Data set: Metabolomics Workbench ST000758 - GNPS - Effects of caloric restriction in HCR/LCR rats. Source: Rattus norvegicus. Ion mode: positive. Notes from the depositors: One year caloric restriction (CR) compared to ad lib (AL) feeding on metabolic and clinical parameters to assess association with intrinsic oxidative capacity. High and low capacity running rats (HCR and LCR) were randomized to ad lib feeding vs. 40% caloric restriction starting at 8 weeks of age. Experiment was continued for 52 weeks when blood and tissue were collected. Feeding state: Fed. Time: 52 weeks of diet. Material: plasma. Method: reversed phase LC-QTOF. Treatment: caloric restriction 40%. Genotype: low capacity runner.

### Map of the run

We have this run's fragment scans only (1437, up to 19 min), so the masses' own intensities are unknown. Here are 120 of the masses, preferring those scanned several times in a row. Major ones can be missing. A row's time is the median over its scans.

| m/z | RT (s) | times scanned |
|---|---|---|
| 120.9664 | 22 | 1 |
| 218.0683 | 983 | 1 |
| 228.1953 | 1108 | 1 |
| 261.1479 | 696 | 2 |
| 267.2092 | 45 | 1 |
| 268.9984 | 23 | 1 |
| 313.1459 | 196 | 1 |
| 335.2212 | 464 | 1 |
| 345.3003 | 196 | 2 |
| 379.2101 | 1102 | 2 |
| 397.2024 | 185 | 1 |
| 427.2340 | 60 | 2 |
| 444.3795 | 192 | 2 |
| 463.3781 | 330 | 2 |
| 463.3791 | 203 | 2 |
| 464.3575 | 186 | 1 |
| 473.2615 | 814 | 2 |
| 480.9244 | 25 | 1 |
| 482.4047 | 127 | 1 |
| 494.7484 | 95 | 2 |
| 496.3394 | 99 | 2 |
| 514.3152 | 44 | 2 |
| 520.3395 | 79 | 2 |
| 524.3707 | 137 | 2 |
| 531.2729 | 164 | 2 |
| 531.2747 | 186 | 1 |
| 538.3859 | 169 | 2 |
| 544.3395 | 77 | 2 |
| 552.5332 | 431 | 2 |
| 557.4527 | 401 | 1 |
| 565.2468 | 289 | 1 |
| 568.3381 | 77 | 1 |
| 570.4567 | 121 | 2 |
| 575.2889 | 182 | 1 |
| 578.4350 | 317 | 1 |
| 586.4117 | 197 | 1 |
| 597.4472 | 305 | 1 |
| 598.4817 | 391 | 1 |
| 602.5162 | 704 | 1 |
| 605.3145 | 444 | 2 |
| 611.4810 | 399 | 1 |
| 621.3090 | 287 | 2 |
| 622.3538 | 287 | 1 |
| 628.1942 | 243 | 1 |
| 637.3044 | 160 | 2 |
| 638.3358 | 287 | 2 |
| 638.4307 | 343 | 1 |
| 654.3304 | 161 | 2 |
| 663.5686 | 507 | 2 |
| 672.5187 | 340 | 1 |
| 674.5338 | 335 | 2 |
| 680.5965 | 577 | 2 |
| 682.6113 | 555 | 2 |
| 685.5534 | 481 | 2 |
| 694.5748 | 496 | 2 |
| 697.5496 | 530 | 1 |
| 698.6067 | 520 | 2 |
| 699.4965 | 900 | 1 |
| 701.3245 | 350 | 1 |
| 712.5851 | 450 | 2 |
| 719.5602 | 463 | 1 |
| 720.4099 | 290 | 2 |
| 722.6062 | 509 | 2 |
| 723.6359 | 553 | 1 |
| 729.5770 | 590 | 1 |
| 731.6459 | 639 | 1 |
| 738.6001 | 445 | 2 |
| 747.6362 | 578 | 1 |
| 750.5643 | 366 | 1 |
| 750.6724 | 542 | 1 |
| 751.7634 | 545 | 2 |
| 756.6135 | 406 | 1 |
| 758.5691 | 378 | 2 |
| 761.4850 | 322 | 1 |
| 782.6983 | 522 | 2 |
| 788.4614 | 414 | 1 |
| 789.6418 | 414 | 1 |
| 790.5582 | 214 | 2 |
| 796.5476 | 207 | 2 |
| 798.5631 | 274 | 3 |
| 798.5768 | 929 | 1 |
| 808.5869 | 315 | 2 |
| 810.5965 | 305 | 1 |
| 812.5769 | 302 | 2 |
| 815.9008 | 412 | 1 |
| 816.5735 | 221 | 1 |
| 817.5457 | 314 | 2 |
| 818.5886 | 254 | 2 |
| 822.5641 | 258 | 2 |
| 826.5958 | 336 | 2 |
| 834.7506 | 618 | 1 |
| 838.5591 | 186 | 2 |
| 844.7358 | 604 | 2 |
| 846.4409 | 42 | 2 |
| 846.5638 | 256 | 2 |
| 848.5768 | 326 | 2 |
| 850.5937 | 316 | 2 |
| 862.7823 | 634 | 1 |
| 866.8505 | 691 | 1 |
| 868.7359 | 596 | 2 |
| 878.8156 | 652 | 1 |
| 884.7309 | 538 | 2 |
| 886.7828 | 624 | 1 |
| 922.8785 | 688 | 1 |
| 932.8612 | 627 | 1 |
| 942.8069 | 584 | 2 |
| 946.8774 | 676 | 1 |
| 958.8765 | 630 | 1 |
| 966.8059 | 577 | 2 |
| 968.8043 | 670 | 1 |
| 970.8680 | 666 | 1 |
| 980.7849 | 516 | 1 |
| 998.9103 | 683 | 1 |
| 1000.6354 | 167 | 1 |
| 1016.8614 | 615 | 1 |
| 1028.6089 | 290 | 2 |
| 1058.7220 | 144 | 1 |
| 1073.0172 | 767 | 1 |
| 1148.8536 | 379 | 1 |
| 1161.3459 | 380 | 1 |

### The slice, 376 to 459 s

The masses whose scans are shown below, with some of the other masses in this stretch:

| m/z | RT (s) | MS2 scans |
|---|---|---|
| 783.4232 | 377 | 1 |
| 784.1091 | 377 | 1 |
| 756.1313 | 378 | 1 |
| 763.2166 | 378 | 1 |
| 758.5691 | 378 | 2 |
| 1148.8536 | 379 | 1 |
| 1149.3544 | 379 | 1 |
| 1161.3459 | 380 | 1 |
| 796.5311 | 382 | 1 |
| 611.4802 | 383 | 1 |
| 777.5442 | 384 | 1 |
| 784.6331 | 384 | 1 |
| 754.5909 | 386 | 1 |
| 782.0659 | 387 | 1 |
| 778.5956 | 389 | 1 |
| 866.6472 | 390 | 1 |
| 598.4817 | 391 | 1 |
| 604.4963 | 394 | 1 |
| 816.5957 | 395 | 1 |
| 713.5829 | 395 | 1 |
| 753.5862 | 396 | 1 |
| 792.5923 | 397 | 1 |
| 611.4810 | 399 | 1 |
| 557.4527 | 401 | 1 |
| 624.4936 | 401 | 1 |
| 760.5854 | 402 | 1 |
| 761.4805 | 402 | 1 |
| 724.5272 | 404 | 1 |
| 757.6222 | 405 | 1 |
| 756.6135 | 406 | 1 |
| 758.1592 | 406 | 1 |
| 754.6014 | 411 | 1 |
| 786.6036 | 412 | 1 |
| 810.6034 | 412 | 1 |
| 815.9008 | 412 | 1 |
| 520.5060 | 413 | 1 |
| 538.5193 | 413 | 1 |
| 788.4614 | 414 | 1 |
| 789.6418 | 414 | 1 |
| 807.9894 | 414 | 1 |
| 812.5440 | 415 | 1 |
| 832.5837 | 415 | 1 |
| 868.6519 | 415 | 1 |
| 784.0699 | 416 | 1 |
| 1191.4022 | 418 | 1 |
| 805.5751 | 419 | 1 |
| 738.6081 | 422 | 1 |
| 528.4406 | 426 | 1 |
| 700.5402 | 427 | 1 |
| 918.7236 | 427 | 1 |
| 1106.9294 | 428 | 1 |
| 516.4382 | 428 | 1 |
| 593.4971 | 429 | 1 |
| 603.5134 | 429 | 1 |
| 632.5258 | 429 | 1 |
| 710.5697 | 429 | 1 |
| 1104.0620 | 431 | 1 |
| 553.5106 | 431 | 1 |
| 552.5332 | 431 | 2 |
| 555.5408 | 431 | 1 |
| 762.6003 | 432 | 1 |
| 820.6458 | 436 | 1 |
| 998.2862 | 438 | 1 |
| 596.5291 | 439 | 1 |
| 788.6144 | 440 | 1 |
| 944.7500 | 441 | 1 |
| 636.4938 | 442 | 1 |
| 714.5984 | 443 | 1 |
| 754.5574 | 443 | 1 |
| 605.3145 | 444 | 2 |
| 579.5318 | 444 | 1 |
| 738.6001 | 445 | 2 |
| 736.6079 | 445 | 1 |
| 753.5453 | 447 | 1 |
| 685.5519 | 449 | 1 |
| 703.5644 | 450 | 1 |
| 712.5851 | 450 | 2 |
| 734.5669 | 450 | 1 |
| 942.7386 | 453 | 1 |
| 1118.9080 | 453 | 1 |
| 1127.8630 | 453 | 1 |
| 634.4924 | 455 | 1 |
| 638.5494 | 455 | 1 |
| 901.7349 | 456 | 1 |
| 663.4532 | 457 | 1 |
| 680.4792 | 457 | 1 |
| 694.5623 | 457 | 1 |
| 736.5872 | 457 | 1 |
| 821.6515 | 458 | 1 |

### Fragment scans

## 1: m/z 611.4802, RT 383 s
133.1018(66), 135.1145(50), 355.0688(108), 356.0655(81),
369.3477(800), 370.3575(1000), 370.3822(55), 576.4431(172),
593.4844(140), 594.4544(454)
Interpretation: Losses from the precursor: NH3 to 594.4544, H2O + NH3 to 576.4431. By mass alone: 133.1018 C10H13+.

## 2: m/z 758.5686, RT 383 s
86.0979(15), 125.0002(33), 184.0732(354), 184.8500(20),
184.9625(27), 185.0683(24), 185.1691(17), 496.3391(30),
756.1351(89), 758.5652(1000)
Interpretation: phosphatidylcholine; PC 34:2; C42H80NO8P; [M+H]+.
Peak assignments:
125.0002 = C2H6O4P+
184.0732 = C5H15NO4P+
496.3391 = C24H51NO7P+
758.5652 = C42H81NO8P+ (precursor)

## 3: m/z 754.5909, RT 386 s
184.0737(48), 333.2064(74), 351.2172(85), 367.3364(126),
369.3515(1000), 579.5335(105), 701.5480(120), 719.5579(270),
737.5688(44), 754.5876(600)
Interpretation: Losses from the precursor: H2O + NH3 to 719.5579. Candidate ion formulas, none certain: C42H80N3O8+, score 0.18.

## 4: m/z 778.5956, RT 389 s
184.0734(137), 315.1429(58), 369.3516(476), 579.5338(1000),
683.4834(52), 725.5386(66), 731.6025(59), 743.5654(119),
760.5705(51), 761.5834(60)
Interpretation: Tentative composition C49H80NO6+. Another ion of the same compound would help confirm this. Confidence 0.63.
Peak assignments:
369.3516 = C27H45+
579.5338 = C37H71O4+
743.5654 = C49H75O5+

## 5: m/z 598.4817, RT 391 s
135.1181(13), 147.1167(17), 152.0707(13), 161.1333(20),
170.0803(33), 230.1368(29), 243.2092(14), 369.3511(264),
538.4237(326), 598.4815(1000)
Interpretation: C38H64NO4+; most likely C38H63NO4 as [M+H]+. No structure assigned. Confidence 0.82. Likely class: Steroids and steroid derivatives.
Peak assignments:
147.1167 = C11H15+
152.0707 = C8H10NO2+
161.1333 = C12H17+
170.0803 = C8H12NO3+
243.2092 = C18H27+
369.3511 = C27H45+
538.4237 = C35H56NO3+
598.4815 = C38H64NO4+ (precursor)

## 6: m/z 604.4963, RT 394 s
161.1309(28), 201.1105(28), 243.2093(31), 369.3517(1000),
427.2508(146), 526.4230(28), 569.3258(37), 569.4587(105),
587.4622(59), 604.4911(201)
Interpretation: Tentative composition C37H66NO5+. This scan alone may not settle the call. Confidence 0.67.
Peak assignments:
369.3517 = C27H45+
569.4587 = C37H61O4+
604.4911 = C37H66NO5+ (precursor)

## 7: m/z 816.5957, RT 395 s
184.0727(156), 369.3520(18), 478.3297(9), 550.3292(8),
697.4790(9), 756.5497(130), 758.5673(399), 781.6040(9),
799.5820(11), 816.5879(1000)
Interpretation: The ion is C48H83NO7P+.

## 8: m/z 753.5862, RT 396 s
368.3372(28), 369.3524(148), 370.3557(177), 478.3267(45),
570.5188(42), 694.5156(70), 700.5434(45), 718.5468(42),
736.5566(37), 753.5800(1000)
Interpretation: Losses from the precursor: C3H9N to 694.5156. Candidate ion formulas, none certain: C41H83N2NaO6P+, score 0.13.

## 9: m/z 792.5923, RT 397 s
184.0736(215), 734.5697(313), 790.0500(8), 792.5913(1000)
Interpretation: Tentative composition C46H83NO7P+. This scan alone may not settle the call.

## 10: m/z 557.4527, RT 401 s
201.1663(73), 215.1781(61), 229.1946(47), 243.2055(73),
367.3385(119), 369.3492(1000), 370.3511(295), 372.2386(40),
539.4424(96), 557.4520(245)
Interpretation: Tentative composition C36H61O4+. Confidence 0.79. Likely class: Steroids and steroid derivatives.
Peak assignments:
215.1781 = C16H23+
229.1946 = C17H25+
367.3385 = C27H43+
369.3492 = C27H45+
539.4424 = C36H59O3+
557.4520 = C36H61O4+ (precursor)

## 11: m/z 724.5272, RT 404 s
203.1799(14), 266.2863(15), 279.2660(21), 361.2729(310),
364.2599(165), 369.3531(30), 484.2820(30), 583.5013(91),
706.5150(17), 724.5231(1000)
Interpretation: Tentatively the lipid PE O-36:5 (C41H74NO7P, [M+H]+). Confidence 0.58.
Peak assignments:
203.1799 = C15H23+
361.2729 = C23H37O3+
364.2599 = C18H39NO4P+
369.3531 = C27H45+
484.2820 = C25H43NO6P+
706.5150 = C41H73NO6P+
724.5231 = C41H75NO7P+ (precursor)

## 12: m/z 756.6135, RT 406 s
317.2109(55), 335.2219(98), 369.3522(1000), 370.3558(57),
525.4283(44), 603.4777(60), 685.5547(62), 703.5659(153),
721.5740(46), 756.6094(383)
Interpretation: Tentatively CCCCCC(O)C=CC1C(O)CC(O)C1CC(=O)CCCCC(=O)OC1CCC2(C)C(=CCC3C2CCC2(C)C(C(C)CCCC(C)C)CCC32)C1 (C47H78O6, [M+NH4]+). Confidence 0.56. Likely class: Steroids and steroid derivatives.
Peak assignments:
317.2109 = C20H29O3+
335.2219 = C20H31O4+
369.3522 = C27H45+
525.4283 = C35H57O3+
685.5547 = C47H73O3+
703.5659 = C47H75O4+
721.5740 = C47H77O5+
756.6094 = C47H82NO6+ (precursor)
Chance of each structure for C47H78O6 [M+NH4]+:
CCCCCC(O)C=CC1C(O)CC(O)C1CC(=O)CCCCC(=O)OC1CCC2(C)C(=CCC3C2CCC2(C)C(C(C)CCCC(C)C)CCC32)C1: 0.56
CCCCCC(O)C=CC1OC(O)CC(O)C1CC=CCCCC(=O)OC1CCC2(C)C(=CCC3C2CCC2(C)C(C(C)CCCC(C)C)CCC32)C1: 0.25
something else: 0.19

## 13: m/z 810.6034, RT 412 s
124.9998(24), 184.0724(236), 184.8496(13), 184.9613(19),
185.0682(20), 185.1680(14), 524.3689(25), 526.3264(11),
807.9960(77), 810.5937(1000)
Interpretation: phosphatidylcholine; PC 38:4; C46H84NO8P; [M+H]+. Only the total of carbons and double bonds is known.
Peak assignments:
124.9998 = C2H6O4P+
184.0724 = C5H15NO4P+
524.3689 = C26H55NO7P+
526.3264 = C28H49NO6P+
810.5937 = C46H85NO8P+ (precursor)

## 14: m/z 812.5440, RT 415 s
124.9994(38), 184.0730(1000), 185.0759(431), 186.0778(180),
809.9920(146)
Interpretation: C44H79NO10P+; most likely C44H78NO10P as [M+H]+. No structure assigned. Confidence 0.83. Likely class: Glycerophospholipids.
Peak assignments:
184.0730 = C5H15NO4P+

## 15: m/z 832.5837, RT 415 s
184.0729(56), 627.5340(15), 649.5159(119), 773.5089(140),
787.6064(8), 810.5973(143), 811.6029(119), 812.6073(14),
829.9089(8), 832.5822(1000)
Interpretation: Comes out with scan 13, and together they fit one molecule, C46H84NO8P, as [M+H]+ there and [M+Na]+ here. That would make the ion C46H84NNaO8P+.
Peak assignments:
773.5089 = C43H75NaO8P+
832.5822 = C46H84NNaO8P+ (precursor)

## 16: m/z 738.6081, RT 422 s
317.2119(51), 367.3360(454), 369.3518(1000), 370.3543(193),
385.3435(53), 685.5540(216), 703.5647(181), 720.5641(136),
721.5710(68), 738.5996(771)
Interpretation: [M+NH4]+ of C47H76O5; a weak lead is CCCCCC(O)C=CC1C(O)CC(=O)C1CC=CCCCC(=O)OC1CCC2(C)C(=CCC3C2CCC2(C)C(C(C)CCCC(C)C)CCC32)C1 or something close to it. Confidence 0.51. Likely class: Steroids and steroid derivatives.
Peak assignments:
317.2119 = C20H29O3+
367.3360 = C27H43+
369.3518 = C27H45+
685.5540 = C47H73O3+
703.5647 = C47H75O4+
720.5641 = C47H76O5+•
738.5996 = C47H80NO5+ (precursor)
Chance of each structure for C47H76O5 [M+NH4]+:
CCCCCC(O)C=CC1C(O)CC(=O)C1CC=CCCCC(=O)OC1CCC2(C)C(=CCC3C2CCC2(C)C(C(C)CCCC(C)C)CCC32)C1: 0.30
something else: 0.70

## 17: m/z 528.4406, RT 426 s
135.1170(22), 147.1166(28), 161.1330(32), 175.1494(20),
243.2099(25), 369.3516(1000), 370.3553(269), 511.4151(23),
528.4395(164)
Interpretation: Tentative composition C34H58NO3+. Confidence 0.54.
Peak assignments:
369.3516 = C27H45+
528.4395 = C34H58NO3+ (precursor)

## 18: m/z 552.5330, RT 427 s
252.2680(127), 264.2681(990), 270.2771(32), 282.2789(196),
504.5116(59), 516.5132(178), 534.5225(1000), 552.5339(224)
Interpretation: Lipid: Cer 18:1;O2/17:0 (C35H69NO3, [M+H]+). Double-bond positions are not determined.
Peak assignments:
252.2680 = C17H34N+
264.2681 = C18H34N+
282.2789 = C18H36NO+
504.5116 = C34H66NO+
516.5132 = C35H66NO+
534.5225 = C35H68NO2+
552.5339 = C35H70NO3+ (precursor)

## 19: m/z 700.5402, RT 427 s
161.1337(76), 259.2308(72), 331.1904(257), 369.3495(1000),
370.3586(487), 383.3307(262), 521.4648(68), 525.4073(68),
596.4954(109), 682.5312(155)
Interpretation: Losses from the precursor: H2O to 682.5312. By mass alone: 161.1337 C12H17+.

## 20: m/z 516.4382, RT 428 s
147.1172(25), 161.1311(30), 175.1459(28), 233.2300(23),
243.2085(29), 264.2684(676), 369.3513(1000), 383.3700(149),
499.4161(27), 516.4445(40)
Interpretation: Candidate ion formulas, none certain: C33H58NO3+, score 0.61. If right, neutral C33H57NO3, [M+H]+. Under C33H58NO3+: fragments: 383.3700 C28H47+, 369.3513 C27H45+, 264.2684 C18H34N+.

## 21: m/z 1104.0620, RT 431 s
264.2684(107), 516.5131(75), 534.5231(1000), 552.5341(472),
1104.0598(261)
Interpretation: Comes out with scan 18, and the two masses fit one molecule, C35H69NO3, as [M+H]+ there and [2M+H]+ here. That would make the ion C70H139N2O6+.

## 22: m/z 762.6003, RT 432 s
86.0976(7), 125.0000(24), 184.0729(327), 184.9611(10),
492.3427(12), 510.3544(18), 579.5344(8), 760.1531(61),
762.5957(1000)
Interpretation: PC 34:0, C42H84NO8P, [M+H]+; phosphatidylcholine by its class-specific fragments. Sum composition; the individual chains are not resolved.
Peak assignments:
125.0000 = C2H6O4P+
184.0729 = C5H15NO4P+
510.3544 = C25H53NO7P+
762.5957 = C42H85NO8P+ (precursor)

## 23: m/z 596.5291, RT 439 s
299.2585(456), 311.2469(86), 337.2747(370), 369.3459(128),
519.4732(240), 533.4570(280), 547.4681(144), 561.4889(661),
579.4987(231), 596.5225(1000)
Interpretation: Tentative composition C36H70NO5+.
Peak assignments:
299.2585 = C18H35O3+
337.2747 = C21H37O3+
533.4570 = C34H61O4+
561.4889 = C36H65O4+
579.4987 = C36H67O5+
596.5225 = C36H70NO5+ (precursor)

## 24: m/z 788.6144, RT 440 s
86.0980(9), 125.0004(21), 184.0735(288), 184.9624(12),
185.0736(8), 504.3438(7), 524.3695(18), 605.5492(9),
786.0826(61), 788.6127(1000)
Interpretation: [M+H]+ of PC 36:1, C44H86NO8P (rule-based lipid annotation). Sum composition; the individual chains are not resolved.
Peak assignments:
125.0004 = C2H6O4P+
184.0735 = C5H15NO4P+
524.3695 = C26H55NO7P+
788.6127 = C44H87NO8P+ (precursor)

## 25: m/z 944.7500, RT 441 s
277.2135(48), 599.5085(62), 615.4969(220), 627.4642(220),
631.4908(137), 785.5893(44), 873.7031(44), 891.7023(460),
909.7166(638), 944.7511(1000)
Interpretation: Tentative composition C57H102NO9+.
Peak assignments:
615.4969 = C39H67O5+
627.4642 = C39H63O6+
631.4908 = C39H67O6+
785.5893 = C48H81O8+
891.7023 = C57H95O7+
909.7166 = C57H97O8+
944.7511 = C57H102NO9+ (precursor)

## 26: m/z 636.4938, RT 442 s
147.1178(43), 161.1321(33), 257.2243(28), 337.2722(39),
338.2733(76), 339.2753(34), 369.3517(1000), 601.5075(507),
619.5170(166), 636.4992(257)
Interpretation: [M+NH4]+ of C41H62O4; a weak lead is CCC1CC(C)OC(c2ccc(C(=O)OC3CCC4(C)C(=CCC5C4CCC4(C)C(C(C)CCCC(C)C)CCC54)C3)cc2)O1 or something close to it. Confidence 0.50. Likely class: Steroids and steroid derivatives.
Peak assignments:
147.1178 = C11H15+
369.3517 = C27H45+
636.4992 = C41H66NO4+ (precursor)
Chance of each structure for C41H62O4 [M+NH4]+:
CCC1CC(C)OC(c2ccc(C(=O)OC3CCC4(C)C(=CCC5C4CCC4(C)C(C(C)CCCC(C)C)CCC54)C3)cc2)O1: 0.11
something else: 0.89

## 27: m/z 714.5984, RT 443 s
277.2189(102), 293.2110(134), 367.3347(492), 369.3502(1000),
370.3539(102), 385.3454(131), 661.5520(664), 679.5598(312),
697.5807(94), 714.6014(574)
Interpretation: Losses from the precursor: H2O + NH3 to 679.5598. Candidate ion formulas, none certain: C40H80N3O7+, score 0.11.

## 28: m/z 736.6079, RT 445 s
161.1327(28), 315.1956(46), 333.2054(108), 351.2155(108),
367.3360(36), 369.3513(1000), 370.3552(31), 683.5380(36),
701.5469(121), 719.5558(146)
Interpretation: Candidate ion formulas, none certain: C44H82NO7+, score 0.34.

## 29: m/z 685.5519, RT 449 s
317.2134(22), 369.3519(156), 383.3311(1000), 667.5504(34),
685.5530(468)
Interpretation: Tentative composition C47H73O3+. Another ion of the same compound would help confirm this. Confidence 0.82.
Peak assignments:
369.3519 = C27H45+
383.3311 = C27H43O+
685.5530 = C47H73O3+ (precursor)

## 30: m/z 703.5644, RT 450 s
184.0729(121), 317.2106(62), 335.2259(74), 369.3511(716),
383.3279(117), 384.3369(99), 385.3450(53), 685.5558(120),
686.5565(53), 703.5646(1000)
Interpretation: Tentative composition C47H75O4+. Confidence 0.85. Likely class: Steroids and steroid derivatives.
Peak assignments:
317.2106 = C20H29O3+
369.3511 = C27H45+
384.3369 = C27H44O+•
385.3450 = C27H45O+
685.5558 = C47H73O3+
703.5646 = C47H75O4+ (precursor)

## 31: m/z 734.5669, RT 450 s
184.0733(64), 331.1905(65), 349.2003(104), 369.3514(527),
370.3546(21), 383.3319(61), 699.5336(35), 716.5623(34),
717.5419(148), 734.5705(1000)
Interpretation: Losses from the precursor: NH3 to 717.5419. Candidate ion formulas, none certain: C42H76N3O7+, score 0.63; C47H76NO5+, score 0.18; C39H80N3O7S+, score 0.08. If right, neutral C42H72N2O7, [M+NH4]+. Under C42H76N3O7+: assigned product ions: 717.5419 C42H73N2O7+, 716.5623 C42H74N3O6+, 699.5336 C42H71N2O6+, 383.3319 C27H43O+, 369.3514 C27H45+, 349.2003 C20H29O5+, 331.1905 C20H27O4+.

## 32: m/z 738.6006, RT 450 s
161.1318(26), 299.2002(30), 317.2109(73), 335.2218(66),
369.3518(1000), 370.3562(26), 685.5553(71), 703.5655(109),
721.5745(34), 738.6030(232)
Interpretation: [M+NH4]+ of C47H76O5; a weak lead is CCCCCC(O)C=CC1C(O)CC(=O)C1CC=CCCCC(=O)OC1CCC2(C)C(=CCC3C2CCC2(C)C(C(C)CCCC(C)C)CCC32)C1 or something close to it. Confidence 0.51. Likely class: Steroids and steroid derivatives.
Peak assignments:
317.2109 = C20H29O3+
335.2218 = C20H31O4+
369.3518 = C27H45+
685.5553 = C47H73O3+
703.5655 = C47H75O4+
738.6030 = C47H80NO5+ (precursor)
Chance of each structure for C47H76O5 [M+NH4]+:
CCCCCC(O)C=CC1C(O)CC(=O)C1CC=CCCCC(=O)OC1CCC2(C)C(=CCC3C2CCC2(C)C(C(C)CCCC(C)C)CCC32)C1: 0.30
something else: 0.70

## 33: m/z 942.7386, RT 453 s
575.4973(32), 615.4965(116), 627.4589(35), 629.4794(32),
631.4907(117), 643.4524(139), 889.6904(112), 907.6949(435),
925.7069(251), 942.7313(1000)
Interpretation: Tentative composition C55H101NNaO9+. Another ion of the same compound would help confirm this. Confidence 0.70.
Peak assignments:
575.4973 = C35H68NaO4+
627.4589 = C37H64NaO6+
643.4524 = C37H64NaO7+
925.7069 = C55H98NaO9+
942.7313 = C55H101NNaO9+ (precursor)

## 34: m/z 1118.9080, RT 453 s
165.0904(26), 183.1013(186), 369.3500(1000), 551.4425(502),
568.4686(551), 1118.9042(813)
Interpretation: Tentatively the lipid CE 10:3;O (C37H58O3, [2M+NH4]+). Another ion of the same compound would help confirm this. Confidence 0.67.
Peak assignments:
183.1013 = C10H15O3+
369.3500 = C27H45+
1118.9042 = C74H120NO6+ (precursor)

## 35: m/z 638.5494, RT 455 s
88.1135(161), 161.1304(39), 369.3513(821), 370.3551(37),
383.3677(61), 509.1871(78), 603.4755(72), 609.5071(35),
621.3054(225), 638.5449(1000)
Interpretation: Candidate ion formulas, none certain: C42H72NO3+, score 0.18.

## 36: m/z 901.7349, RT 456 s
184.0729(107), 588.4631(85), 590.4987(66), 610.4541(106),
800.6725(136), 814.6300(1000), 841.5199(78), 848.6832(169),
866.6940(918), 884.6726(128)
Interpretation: C51H102N2O8P+; most likely C51H98NO8P as [M+NH4]+. No structure assigned. Confidence 0.76. Likely class: Glycerophospholipids.
Peak assignments:
184.0729 = C5H15NO4P+
814.6300 = C46H89NO8P+
848.6832 = C51H95NO6P+
866.6940 = C51H97NO7P+

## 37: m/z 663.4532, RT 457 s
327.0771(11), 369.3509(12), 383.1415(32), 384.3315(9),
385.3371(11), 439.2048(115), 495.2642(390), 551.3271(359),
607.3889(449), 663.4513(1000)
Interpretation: Level 2: Tris(2,4-di-tert-butylphenyl)phosphate | C42H63O4P | [M+H]+ | C(C)(C)(C)c1ccc(OP(=O)(Oc2ccc(C(C)(C)C)cc2C(C)(C)C)Oc2ccc(C(C)(C)C)cc2C(C)(C)C)c(C(C)(C)C)c1. Belongs to Organic phosphoric acids and derivatives.
Peak assignments:
383.1415 = C22H24O4P+
439.2048 = C26H32O4P+
495.2642 = C30H40O4P+
551.3271 = C34H48O4P+
607.3889 = C38H56O4P+
663.4513 = C42H64O4P+ (precursor)

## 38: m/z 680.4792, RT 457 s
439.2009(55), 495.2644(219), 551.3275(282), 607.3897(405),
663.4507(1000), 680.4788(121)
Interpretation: Comes out with scan 37, and together they fit one molecule, C42H63O4P, as [M+H]+ there and [M+NH4]+ here. Likely Tris(2,4-di-tert-butylphenyl)phosphate, CC(C)(C)c1ccc(OP(=O)(Oc2ccc(C(C)(C)C)cc2C(C)(C)C)Oc2ccc(C(C)(C)C)cc2C(C)(C)C)c(C(C)(C)C)c1 or a close isomer (C42H63O4P, [M+NH4]+). Confidence 0.78. Likely class: Organic phosphoric acids and derivatives.
Peak assignments:
439.2009 = C26H32O4P+
495.2644 = C30H40O4P+
551.3275 = C34H48O4P+
607.3897 = C38H56O4P+
663.4507 = C42H64O4P+
680.4788 = C42H67NO4P+ (precursor)
Chance of each structure for C42H63O4P [M+NH4]+:
Tris(2,4-di-tert-butylphenyl)phosphate, CC(C)(C)c1ccc(OP(=O)(Oc2ccc(C(C)(C)C)cc2C(C)(C)C)Oc2ccc(C(C)(C)C)cc2C(C)(C)C)c(C(C)(C)C)c1: 0.36
tris(3,5-ditert-butylphenyl) phosphate, CC(C)(C)c1cc(OP(=O)(Oc2cc(C(C)(C)C)cc(C(C)(C)C)c2)Oc2cc(C(C)(C)C)cc(C(C)(C)C)c2)cc(C(C)(C)C)c1: 0.04
something else: 0.60

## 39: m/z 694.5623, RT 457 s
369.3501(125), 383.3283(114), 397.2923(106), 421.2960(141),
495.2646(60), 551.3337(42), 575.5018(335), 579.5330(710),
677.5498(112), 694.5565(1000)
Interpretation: Reads as inorganic or metal-containing ion. This scan alone may not settle the call. Confidence 0.60.

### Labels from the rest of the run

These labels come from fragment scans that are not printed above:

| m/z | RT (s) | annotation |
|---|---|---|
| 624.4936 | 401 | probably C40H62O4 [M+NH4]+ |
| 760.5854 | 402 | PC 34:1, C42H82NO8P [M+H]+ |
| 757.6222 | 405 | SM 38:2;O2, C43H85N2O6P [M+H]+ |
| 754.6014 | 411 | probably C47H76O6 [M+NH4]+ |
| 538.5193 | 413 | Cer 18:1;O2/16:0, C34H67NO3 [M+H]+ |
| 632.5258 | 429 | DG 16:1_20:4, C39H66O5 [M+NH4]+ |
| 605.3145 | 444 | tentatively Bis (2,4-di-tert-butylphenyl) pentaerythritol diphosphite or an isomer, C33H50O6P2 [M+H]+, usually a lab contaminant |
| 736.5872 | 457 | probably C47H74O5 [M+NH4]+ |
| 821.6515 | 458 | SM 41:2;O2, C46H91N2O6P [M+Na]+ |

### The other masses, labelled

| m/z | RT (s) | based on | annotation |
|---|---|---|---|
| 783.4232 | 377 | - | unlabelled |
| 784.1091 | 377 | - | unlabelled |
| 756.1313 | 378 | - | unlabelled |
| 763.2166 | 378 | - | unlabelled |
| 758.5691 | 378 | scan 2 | PC 34:2, C42H80NO8P [M+H]+ |
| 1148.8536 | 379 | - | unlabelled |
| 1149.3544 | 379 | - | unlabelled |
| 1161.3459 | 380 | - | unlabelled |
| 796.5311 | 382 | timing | probably [M+K]+ of the molecule that gives 758.5691 (PC 34:2) |
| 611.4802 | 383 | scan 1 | unlabelled |
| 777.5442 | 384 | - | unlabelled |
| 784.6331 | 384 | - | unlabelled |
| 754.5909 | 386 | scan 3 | unlabelled |
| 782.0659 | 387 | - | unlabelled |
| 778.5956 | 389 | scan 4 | tentatively C49H80NO6+ |
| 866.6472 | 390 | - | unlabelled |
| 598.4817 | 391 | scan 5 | probably C38H63NO4 [M+H]+ |
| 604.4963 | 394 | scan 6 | tentatively C37H66NO5+ |
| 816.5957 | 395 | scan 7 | probably C48H83NO7P+ |
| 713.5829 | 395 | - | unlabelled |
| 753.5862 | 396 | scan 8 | unlabelled |
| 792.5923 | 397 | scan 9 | tentatively C46H83NO7P+ |
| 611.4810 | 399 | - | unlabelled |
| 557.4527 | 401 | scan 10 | tentatively C36H61O4+ |
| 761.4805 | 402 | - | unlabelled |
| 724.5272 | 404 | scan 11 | tentatively PE O-36:5, C41H74NO7P [M+H]+ |
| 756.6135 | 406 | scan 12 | tentatively CCCCCC(O)C=CC1C(O)CC(O)C1CC(=O)CCCCC(=O)OC1CCC2(C)C(=CCC3C2CCC2(C)C(C(C)CCCC(C)C)CCC32)C1, C47H78O6 [M+NH4]+ |
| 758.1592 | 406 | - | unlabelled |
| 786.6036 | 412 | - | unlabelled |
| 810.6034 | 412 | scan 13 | PC 38:4, C46H84NO8P [M+H]+ |
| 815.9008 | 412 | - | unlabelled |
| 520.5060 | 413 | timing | probably [M+H-H2O]+ of the molecule that gives 538.5193 (Cer 18:1;O2/16:0) |
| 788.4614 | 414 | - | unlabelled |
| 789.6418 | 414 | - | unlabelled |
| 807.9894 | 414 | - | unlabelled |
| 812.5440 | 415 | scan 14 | probably C44H78NO10P [M+H]+ |
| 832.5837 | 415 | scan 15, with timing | probably [M+Na]+ of the molecule that gives 810.6034 (PC 38:4) |
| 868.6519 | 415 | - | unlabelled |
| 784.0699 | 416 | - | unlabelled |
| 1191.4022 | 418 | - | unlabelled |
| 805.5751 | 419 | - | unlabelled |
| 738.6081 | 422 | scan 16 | tentatively CCCCCC(O)C=CC1C(O)CC(=O)C1CC=CCCCC(=O)OC1CCC2(C)C(=CCC3C2CCC2(C)C(C(C)CCCC(C)C)CCC32)C1 or an isomer, C47H76O5 [M+NH4]+ |
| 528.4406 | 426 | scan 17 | tentatively C34H58NO3+ |
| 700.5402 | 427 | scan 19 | unlabelled |
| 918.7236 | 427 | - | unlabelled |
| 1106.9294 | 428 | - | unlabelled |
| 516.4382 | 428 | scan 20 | unlabelled |
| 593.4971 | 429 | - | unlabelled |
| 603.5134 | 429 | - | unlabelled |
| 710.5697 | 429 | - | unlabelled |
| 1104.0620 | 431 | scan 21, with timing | probably [2M+H]+ of the molecule that gives 552.5332 (Cer 18:1;O2/17:0) |
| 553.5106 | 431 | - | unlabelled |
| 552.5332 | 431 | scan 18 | Cer 18:1;O2/17:0, C35H69NO3 [M+H]+ |
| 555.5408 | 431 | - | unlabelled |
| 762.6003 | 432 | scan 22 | PC 34:0, C42H84NO8P [M+H]+ |
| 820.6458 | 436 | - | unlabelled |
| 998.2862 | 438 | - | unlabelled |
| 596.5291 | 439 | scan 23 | tentatively C36H70NO5+ |
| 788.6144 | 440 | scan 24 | PC 36:1, C44H86NO8P [M+H]+ |
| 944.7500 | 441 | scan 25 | tentatively C57H102NO9+ |
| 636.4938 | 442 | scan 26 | tentatively CCC1CC(C)OC(c2ccc(C(=O)OC3CCC4(C)C(=CCC5C4CCC4(C)C(C(C)CCCC(C)C)CCC54)C3)cc2)O1 or an isomer, C41H62O4 [M+NH4]+ |
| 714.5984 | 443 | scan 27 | unlabelled |
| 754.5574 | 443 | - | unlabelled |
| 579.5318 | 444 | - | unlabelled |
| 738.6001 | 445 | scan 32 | tentatively CCCCCC(O)C=CC1C(O)CC(=O)C1CC=CCCCC(=O)OC1CCC2(C)C(=CCC3C2CCC2(C)C(C(C)CCCC(C)C)CCC32)C1 or an isomer, C47H76O5 [M+NH4]+ |
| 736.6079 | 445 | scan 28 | unlabelled |
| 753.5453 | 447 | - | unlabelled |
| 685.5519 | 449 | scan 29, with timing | probably [M+H-2H2O]+ of the molecule that gives 738.6001 (C47H76O5) |
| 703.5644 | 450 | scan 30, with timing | probably [M+H-H2O]+ of the molecule that gives 738.6001 (C47H76O5) |
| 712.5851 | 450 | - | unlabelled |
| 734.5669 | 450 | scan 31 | unlabelled |
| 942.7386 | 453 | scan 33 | tentatively C55H101NNaO9+ |
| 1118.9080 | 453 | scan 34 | tentatively CE 10:3;O, C37H58O3 [2M+NH4]+ |
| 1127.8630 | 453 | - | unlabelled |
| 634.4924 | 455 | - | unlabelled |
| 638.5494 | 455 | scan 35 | unlabelled |
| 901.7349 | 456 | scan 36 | probably C51H98NO8P [M+NH4]+ |
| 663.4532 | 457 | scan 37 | putatively Tris(2,4-di-tert-butylphenyl)phosphate, C42H63O4P [M+H]+, usually a lab contaminant |
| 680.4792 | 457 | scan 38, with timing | probably [M+NH4]+ of the molecule that gives 663.4532 (putatively Tris(2,4-di-tert-butylphenyl)phosphate), usually a lab contaminant |
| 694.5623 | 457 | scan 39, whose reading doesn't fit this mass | unlabelled |

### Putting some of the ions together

- At 378 s, 2 masses probably come from one molecule, PC 34:2 (C42H80NO8P): 758.5691 [M+H]+ and 796.5311 [M+K]+.
- At 412 s, 2 masses probably come from one molecule, PC 38:4 (C46H84NO8P): 810.6034 [M+H]+ and 832.5837 [M+Na]+.
- At 413 s, 2 masses probably come from one molecule, Cer 18:1;O2/16:0 (C34H67NO3): 538.5193 [M+H]+ and 520.5060 [M+H-H2O]+.
- At 431 s, 2 masses probably come from one molecule, Cer 18:1;O2/17:0 (C35H69NO3): 552.5332 [M+H]+ and 1104.0620 [2M+H]+.
- At 445 s, 3 masses probably come from one molecule, tentatively CCCCCC(O)C=CC1C(O)CC(=O)C1CC=CCCCC(=O)OC1CCC2(C)C(=CCC3C2CCC2(C)C(C(C)CCCC(C)C)CCC32)C1 or an isomer (C47H76O5): 738.6001 [M+NH4]+, 703.5644 [M+H-H2O]+ and 685.5519 [M+H-2H2O]+.
- At 457 s, 2 masses probably come from one molecule, putatively Tris(2,4-di-tert-butylphenyl)phosphate (C42H63O4P), usually a lab contaminant: 663.4532 [M+H]+ and 680.4792 [M+NH4]+.